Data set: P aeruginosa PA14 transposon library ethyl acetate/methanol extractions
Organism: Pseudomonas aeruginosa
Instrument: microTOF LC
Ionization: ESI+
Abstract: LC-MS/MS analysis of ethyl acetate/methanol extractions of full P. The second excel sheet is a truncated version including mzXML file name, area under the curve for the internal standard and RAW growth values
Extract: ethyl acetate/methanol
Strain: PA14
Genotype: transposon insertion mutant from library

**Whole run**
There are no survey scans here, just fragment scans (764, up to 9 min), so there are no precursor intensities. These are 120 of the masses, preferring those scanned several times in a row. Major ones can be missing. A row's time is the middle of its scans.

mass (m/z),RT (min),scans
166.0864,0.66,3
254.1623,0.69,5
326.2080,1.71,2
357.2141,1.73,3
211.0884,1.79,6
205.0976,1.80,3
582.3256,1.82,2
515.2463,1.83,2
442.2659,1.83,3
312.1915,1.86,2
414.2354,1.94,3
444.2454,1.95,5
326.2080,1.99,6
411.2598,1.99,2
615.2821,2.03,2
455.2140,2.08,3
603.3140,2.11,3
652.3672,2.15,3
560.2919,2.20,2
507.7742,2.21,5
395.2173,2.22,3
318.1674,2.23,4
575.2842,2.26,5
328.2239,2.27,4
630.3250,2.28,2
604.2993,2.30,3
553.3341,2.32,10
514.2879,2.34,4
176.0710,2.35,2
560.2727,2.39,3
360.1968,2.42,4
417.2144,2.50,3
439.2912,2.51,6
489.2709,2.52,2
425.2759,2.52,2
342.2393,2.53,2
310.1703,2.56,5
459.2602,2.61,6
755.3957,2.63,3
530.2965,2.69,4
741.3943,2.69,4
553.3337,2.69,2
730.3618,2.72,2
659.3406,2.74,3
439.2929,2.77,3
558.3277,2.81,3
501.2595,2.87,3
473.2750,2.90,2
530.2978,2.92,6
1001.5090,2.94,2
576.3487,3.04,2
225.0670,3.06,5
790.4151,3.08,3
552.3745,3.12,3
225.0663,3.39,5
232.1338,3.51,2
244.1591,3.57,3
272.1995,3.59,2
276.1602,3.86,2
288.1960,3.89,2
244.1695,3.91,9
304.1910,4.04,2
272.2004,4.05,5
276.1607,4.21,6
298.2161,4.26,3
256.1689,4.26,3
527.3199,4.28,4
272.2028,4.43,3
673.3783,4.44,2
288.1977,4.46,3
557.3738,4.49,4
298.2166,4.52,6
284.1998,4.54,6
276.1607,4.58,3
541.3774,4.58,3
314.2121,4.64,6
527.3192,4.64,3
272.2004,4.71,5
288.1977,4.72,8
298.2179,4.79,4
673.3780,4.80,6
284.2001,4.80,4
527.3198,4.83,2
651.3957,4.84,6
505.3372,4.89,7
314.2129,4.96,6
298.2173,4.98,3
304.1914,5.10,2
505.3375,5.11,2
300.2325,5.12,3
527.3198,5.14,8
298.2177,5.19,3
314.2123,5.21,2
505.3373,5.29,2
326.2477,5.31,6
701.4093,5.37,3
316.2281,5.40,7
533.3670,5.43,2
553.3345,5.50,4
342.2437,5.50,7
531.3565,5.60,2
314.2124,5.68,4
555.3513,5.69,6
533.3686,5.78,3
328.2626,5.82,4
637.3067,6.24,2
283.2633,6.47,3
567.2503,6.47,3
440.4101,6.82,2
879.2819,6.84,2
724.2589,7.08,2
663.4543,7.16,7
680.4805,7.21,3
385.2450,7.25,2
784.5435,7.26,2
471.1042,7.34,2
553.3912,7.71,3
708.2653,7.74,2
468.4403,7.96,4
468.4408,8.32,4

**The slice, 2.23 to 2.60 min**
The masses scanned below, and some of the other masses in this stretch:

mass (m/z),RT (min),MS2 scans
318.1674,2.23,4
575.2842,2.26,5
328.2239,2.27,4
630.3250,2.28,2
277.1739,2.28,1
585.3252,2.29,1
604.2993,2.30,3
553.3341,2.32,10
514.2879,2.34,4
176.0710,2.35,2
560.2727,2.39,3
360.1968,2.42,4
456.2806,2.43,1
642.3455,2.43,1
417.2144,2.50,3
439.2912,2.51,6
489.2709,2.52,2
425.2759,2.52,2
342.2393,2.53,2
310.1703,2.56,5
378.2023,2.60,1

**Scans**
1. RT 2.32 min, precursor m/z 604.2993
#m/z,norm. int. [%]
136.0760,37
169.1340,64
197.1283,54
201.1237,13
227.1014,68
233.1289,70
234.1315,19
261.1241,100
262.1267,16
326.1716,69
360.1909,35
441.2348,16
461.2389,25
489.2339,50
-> [M+H]+ of C29H41N5O9; probably beta-casochemotide-1, CC(C)C(NC(=O)C1CCCN1C(=O)C(N)Cc1ccc(O)cc1)C(=O)NC(CCC(=O)O)C(=O)N1CCCC1C(=O)O or a near isomer. (p = 0.74). Likely class: Polypeptides.
Fragment ions:
m/z 136.0760 C8H10NO+
m/z 169.1340 C9H17N2O+
m/z 197.1283 C10H17N2O2+
m/z 201.1237 C9H17N2O3+
m/z 227.1014 C10H15N2O4+
m/z 233.1289 C13H17N2O2+
m/z 261.1241 C14H17N2O3+
m/z 489.2339 C24H33N4O7+

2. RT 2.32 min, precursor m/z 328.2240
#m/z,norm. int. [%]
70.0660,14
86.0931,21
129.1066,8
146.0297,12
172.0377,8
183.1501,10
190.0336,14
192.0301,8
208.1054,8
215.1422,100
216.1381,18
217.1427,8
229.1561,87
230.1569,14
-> Ion formula probably C16H30N3O4+. (p = 0.83).
Fragment ions:
m/z 70.0660 C4H8N+
m/z 172.0377 C10H6NO2+
m/z 183.1501 C10H19N2O+
m/z 215.1422 C15H19O+
m/z 216.1381 C14H18NO+
m/z 229.1561 C11H21N2O3+ (loss of C5H9NO)
Possible structures for C16H29N3O4 [M+H]+ (probability):
15% Ile-Pro-Val, CCC(C)C(N)C(=O)N1CCCC1C(=O)NC(C(=O)O)C(C)C
10% CCC(C)C(NC(=O)C1CCCN1C(=O)C(N)C(C)C)C(=O)O
6% Leu-Pro-Val, CC(C)CC(N)C(=O)N1CCCC1C(=O)NC(C(=O)O)C(C)C
4% Diprotin B, CC(C)CC(NC(=O)C1CCCN1C(=O)C(N)C(C)C)C(=O)O
65% none of these

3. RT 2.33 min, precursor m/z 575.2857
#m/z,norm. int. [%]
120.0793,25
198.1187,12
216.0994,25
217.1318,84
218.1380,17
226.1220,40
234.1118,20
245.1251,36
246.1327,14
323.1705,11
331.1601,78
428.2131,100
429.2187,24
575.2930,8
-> [M+H]+ of C27H38N6O8; probably NC(=O)CCC(NC(=O)C1CCCN1C(=O)C1CCCN1C(=O)C(N)Cc1ccccc1)C(=O)NC(CO)C(=O)O or a near isomer. (p = 0.74). Likely class: Polypeptides.
Fragment ions:
m/z 120.0793 C8H10N+
m/z 226.1220 C15H16NO+
m/z 234.1118 C13H16NO3+
m/z 245.1251 C9H17N4O4+

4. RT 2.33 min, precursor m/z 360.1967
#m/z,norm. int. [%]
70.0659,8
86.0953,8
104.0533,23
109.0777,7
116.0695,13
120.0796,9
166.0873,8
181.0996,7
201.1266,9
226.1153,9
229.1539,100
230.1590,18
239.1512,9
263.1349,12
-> Ion formula probably C16H30N3O4S+. (p = 0.58).
Fragment ions:
m/z 70.0659 C4H8N+
m/z 86.0953 C5H12N+
m/z 104.0533 C4H10NS+
m/z 109.0777 C6H9N2+
m/z 116.0695 C5H10NO2+
m/z 120.0796 C8H10N+
m/z 166.0873 C9H12NO2+
m/z 201.1266 C14H17O+
m/z 229.1539 C11H21N2O3+
Possible structures for C16H29N3O4S [M+H]+ (probability):
21% Met-Pro-Ile, CCC(C)C(NC(=O)C1CCCN1C(=O)C(N)CCSC)C(=O)O
10% Met-Ile-Pro, CCC(C)C(NC(=O)C(N)CCSC)C(=O)N1CCCC1C(=O)O
7% CSCCC(N)C(=O)N1CCC(C(=O)NC(C(=O)O)C(C)C)CC1
7% Met-Pro-Leu, CSCCC(N)C(=O)N1CCCC1C(=O)NC(CC(C)C)C(=O)O
4% Met-Leu-Pro, CSCCC(N)C(=O)NC(CC(C)C)C(=O)N1CCCC1C(=O)O
51% none of these

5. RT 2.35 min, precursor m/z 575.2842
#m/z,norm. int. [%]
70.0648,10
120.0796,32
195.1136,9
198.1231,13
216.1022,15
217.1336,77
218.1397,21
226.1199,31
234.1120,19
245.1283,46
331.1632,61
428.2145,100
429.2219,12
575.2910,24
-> [M+H]+ of C27H38N6O8; probably NC(=O)CCC(NC(=O)C1CCCN1C(=O)C1CCCN1C(=O)C(N)Cc1ccccc1)C(=O)NC(CO)C(=O)O or a near isomer. (p = 0.74). Likely class: Polypeptides.
Fragment ions:
m/z 70.0648 C4H8N+
m/z 120.0796 C8H10N+
m/z 195.1136 C10H15N2O2+
m/z 198.1231 C9H16N3O2+
m/z 216.1022 C13H14NO2+
m/z 217.1336 C13H17N2O+
m/z 234.1120 C13H16NO3+
m/z 245.1283 C14H17N2O2+

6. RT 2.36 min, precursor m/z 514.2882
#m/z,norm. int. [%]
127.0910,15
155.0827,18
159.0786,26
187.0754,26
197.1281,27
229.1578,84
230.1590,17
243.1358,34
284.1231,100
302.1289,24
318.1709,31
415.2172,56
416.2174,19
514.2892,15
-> Likely formula C23H39N5O8 ([M+H]+, ion C23H40N5O8+). This scan alone may not settle the call. (p = 0.90).
Fragment ions:
m/z 155.0827 C7H11N2O2+
m/z 187.0754 C12H11O2+
m/z 197.1281 C10H17N2O2+
m/z 229.1578 C16H21O+
m/z 302.1289 C7H20N5O8+
m/z 318.1709 C18H24NO4+
m/z 415.2172 C18H31N4O7+ (loss of C5H9NO)
m/z 514.2892 C23H40N5O8+ precursor

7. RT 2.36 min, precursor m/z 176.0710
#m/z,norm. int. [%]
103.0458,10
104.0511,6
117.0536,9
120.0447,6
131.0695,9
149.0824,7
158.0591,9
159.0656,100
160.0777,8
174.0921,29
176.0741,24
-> Composition C10H10NO2+; not identified further. This scan alone may not settle the call. Some main peaks are unassigned, so the spectrum may be mixed.

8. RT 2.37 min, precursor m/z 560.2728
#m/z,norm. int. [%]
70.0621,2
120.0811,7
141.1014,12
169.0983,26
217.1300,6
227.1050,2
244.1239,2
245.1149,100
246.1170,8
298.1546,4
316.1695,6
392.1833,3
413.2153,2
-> [M+H]+ of C27H37N5O8; probably CC(N)C(=O)N1CCCC1C(=O)NC(Cc1ccccc1)C(=O)N1CCCC1C(=O)NC(CCC(=O)O)C(=O)O or a near isomer. (p = 0.77). Likely class: Polypeptides.
Fragment ions:
m/z 120.0811 C8H10N+
m/z 141.1014 C7H13N2O+
m/z 169.0983 C8H13N2O2+
m/z 217.1300 C8H17N4O3+
m/z 298.1546 C17H20N3O2+

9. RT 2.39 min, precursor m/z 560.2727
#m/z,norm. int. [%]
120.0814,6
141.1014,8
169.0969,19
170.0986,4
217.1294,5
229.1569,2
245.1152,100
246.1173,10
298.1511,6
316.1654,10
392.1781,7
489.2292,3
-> [M+H]+ of C27H37N5O8; probably CC(N)C(=O)N1CCCC1C(=O)NC(Cc1ccccc1)C(=O)N1CCCC1C(=O)NC(CCC(=O)O)C(=O)O or a near isomer. (p = 0.78). Likely class: Polypeptides.
Fragment ions:
m/z 120.0814 C8H10N+
m/z 141.1014 C7H13N2O+
m/z 169.0969 C8H13N2O2+
m/z 217.1294 C8H17N4O3+
m/z 316.1654 C17H22N3O3+

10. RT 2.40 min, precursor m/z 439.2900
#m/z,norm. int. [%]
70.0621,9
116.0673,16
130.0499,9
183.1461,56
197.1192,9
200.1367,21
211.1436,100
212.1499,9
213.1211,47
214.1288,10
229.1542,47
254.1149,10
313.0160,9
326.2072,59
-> Ion formula probably C22H39N4O5+. (p = 0.57).
Fragment ions:
m/z 130.0499 C5H8NO3+
m/z 211.1436 C11H19N2O2+
m/z 229.1542 C11H21N2O3+
m/z 254.1149 C11H16N3O4+
m/z 326.2072 C16H28N3O4+
Possible structures for C22H38N4O5 [M+H]+ (probability):
6% CC(C)CC(N)C(=O)N1CCCC1C(=O)N1CCCC1C(=O)NC(CC(C)C)C(=O)O
4% CCC(C)C(N)C(=O)N1CCCC1C(=O)N1CCCC1C(=O)NC(C(=O)O)C(C)CC (in silico)
90% none of these

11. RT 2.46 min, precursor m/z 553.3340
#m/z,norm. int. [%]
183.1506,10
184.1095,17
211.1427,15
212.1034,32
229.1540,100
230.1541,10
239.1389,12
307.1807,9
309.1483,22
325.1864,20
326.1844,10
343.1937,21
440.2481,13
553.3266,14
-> Ion formula probably C26H45N6O7+. This scan alone may not settle the call. (p = 0.55).
Fragment ions:
m/z 183.1506 C10H19N2O+
m/z 212.1034 C9H14N3O3+
m/z 229.1540 C11H21N2O3+
m/z 230.1541 C15H20NO+
m/z 239.1389 C12H19N2O3+
m/z 309.1483 C9H21N6O6+
m/z 326.1844 C14H24N5O4+
m/z 440.2481 C20H34N5O6+
Possible structures for C26H44N6O7 [M+H]+ (probability):
22% CC(C)CC(N)C(=O)N1CCCC1C(=O)NC(C(=O)N1CCCC1C(=O)NC(CCC(N)=O)C(=O)O)C(C)C
3% CCC(C)C(N)C(=O)N1CCCC1C(=O)NC(C(=O)N1CCCC1C(=O)NC(CCC(N)=O)C(=O)O)C(C)C (in silico)
75% none of these

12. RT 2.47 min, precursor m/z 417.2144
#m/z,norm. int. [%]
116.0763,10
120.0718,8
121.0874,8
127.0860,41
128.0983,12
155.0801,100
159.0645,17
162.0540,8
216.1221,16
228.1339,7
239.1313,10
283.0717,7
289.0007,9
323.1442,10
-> Likely formula C21H28N4O5 ([M+H]+, ion C21H29N4O5+). (p = 0.89). Likely class: Polypeptides. This scan alone may not settle the call.
Fragment ions:
m/z 121.0874 C5H13O3+
m/z 127.0860 C6H11N2O+
m/z 155.0801 C7H11N2O2+
m/z 159.0645 C7H11O4+
m/z 162.0540 C9H8NO2+
m/z 216.1221 C10H18NO4+
m/z 228.1339 C10H18N3O3+
m/z 239.1313 C14H15N4+
Possible structures for C21H28N4O5 [M+H]+ (probability):
12% NCC(=O)N1CCCC1C(=O)NC(Cc1ccccc1)C(=O)N1CCCC1C(=O)O (in silico)
88% none of these

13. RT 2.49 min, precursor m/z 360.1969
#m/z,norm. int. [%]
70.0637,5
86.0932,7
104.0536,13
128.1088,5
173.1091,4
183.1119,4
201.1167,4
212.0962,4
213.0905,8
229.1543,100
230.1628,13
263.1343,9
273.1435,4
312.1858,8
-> Ion formula probably C16H30N3O4S+. (p = 0.58).
Fragment ions:
m/z 70.0637 C4H8N+
m/z 104.0536 C4H10NS+
m/z 128.1088 C7H14NO+
m/z 183.1119 C9H15N2O2+
m/z 212.0962 C7H18NO4S+
m/z 213.0905 C6H17N2O4S+
m/z 229.1543 C11H21N2O3+
Possible structures for C16H29N3O4S [M+H]+ (probability):
33% Met-Pro-Ile, CCC(C)C(NC(=O)C1CCCN1C(=O)C(N)CCSC)C(=O)O
7% CSCCC(N)C(=O)N1CCC(C(=O)NC(C(=O)O)C(C)C)CC1
4% Met-Pro-Leu, CSCCC(N)C(=O)N1CCCC1C(=O)NC(CC(C)C)C(=O)O
4% Met-Ile-Pro, CCC(C)C(NC(=O)C(N)CCSC)C(=O)N1CCCC1C(=O)O
52% none of these

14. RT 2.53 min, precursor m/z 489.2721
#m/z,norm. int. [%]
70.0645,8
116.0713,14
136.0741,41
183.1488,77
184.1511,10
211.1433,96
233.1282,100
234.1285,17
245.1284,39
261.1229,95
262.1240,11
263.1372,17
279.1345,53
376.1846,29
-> [M+H]+ of C25H36N4O6; a weak lead is CC(C)CC(N)C(=O)N1CCCC1C(=O)NC(Cc1ccc(O)cc1)C(=O)N1CCCC1C(=O)O or something close to it. (p = 0.51). Likely class: Polypeptides. This scan alone may not settle the call.
Fragment ions:
m/z 70.0645 C4H8N+
m/z 116.0713 C5H10NO2+
m/z 183.1488 C10H19N2O+
m/z 211.1433 C11H19N2O2+
m/z 233.1282 C13H17N2O2+
m/z 234.1285 C17H16N+
m/z 245.1284 C14H17N2O2+
m/z 261.1229 C14H17N2O3+
m/z 279.1345 C14H19N2O4+
m/z 376.1846 C19H26N3O5+
Possible structures for C25H36N4O6 [M+H]+ (probability):
27% CC(C)CC(N)C(=O)N1CCCC1C(=O)NC(Cc1ccc(O)cc1)C(=O)N1CCCC1C(=O)O
4% CCC(C)C(N)C(=O)N1CCCC1C(=O)NC(Cc1ccc(O)cc1)C(=O)N1CCCC1C(=O)O (in silico)
69% none of these

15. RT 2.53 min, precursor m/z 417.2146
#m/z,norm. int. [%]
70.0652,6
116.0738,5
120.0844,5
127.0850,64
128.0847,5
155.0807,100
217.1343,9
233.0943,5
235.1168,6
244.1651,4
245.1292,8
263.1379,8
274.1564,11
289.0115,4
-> Ion formula probably C21H29N4O5+. (p = 0.58).
Fragment ions:
m/z 70.0652 C4H8N+
m/z 127.0850 C6H11N2O+
m/z 155.0807 C7H11N2O2+
m/z 217.1343 C13H17N2O+
m/z 233.0943 C12H13N2O3+
m/z 244.1651 C11H22N3O3+
m/z 245.1292 C14H17N2O2+
Possible structures for C21H28N4O5 [M+H]+ (probability):
6% NCC(=O)N1CCCC1C(=O)NC(Cc1ccccc1)C(=O)N1CCCC1C(=O)O (in silico)
5% NCC(=O)N1CCCC1C(=O)N1CCCC1C(=O)NC(Cc1ccccc1)C(=O)O (in silico)
89% none of these

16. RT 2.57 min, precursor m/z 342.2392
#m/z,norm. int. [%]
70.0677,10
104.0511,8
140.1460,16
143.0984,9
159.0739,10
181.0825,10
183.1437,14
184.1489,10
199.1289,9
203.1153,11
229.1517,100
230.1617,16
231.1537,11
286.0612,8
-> Ion formula probably C17H32N3O4+. Some main peaks are unassigned, so the spectrum may be mixed.

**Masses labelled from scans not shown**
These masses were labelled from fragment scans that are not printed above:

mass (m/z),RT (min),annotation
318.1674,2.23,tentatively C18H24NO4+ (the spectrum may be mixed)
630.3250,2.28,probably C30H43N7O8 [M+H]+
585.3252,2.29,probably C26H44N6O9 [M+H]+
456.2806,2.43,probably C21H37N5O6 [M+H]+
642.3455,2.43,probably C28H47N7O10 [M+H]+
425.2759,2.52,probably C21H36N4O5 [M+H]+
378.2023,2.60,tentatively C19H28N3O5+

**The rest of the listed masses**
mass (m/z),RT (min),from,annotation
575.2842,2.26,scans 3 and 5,"likely NC(=O)CCC(NC(=O)C1CCCN1C(=O)C1CCCN1C(=O)C(N)Cc1ccccc1)C(=O)NC(CO)C(=O)O or an isomer, C27H38N6O8 [M+H]+"
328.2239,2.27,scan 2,tentatively C16H30N3O4+
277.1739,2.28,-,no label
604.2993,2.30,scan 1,"likely beta-casochemotide-1 or an isomer, C29H41N5O9 [M+H]+"
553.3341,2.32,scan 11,tentatively C26H45N6O7+
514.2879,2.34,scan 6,probably C23H39N5O8 [M+H]+
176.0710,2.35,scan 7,probably C10H10NO2+ (the spectrum may be mixed)
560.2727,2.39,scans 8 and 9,"likely CC(N)C(=O)N1CCCC1C(=O)NC(Cc1ccccc1)C(=O)N1CCCC1C(=O)NC(CCC(=O)O)C(=O)O or an isomer, C27H37N5O8 [M+H]+"
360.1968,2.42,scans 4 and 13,tentatively C16H30N3O4S+
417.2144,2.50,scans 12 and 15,probably C21H28N4O5 [M+H]+
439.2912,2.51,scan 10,tentatively C22H39N4O5+
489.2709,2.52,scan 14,"tentatively CC(C)CC(N)C(=O)N1CCCC1C(=O)NC(Cc1ccc(O)cc1)C(=O)N1CCCC1C(=O)O or an isomer, C25H36N4O6 [M+H]+"
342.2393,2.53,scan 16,tentatively C17H32N3O4+ (the spectrum may be mixed)
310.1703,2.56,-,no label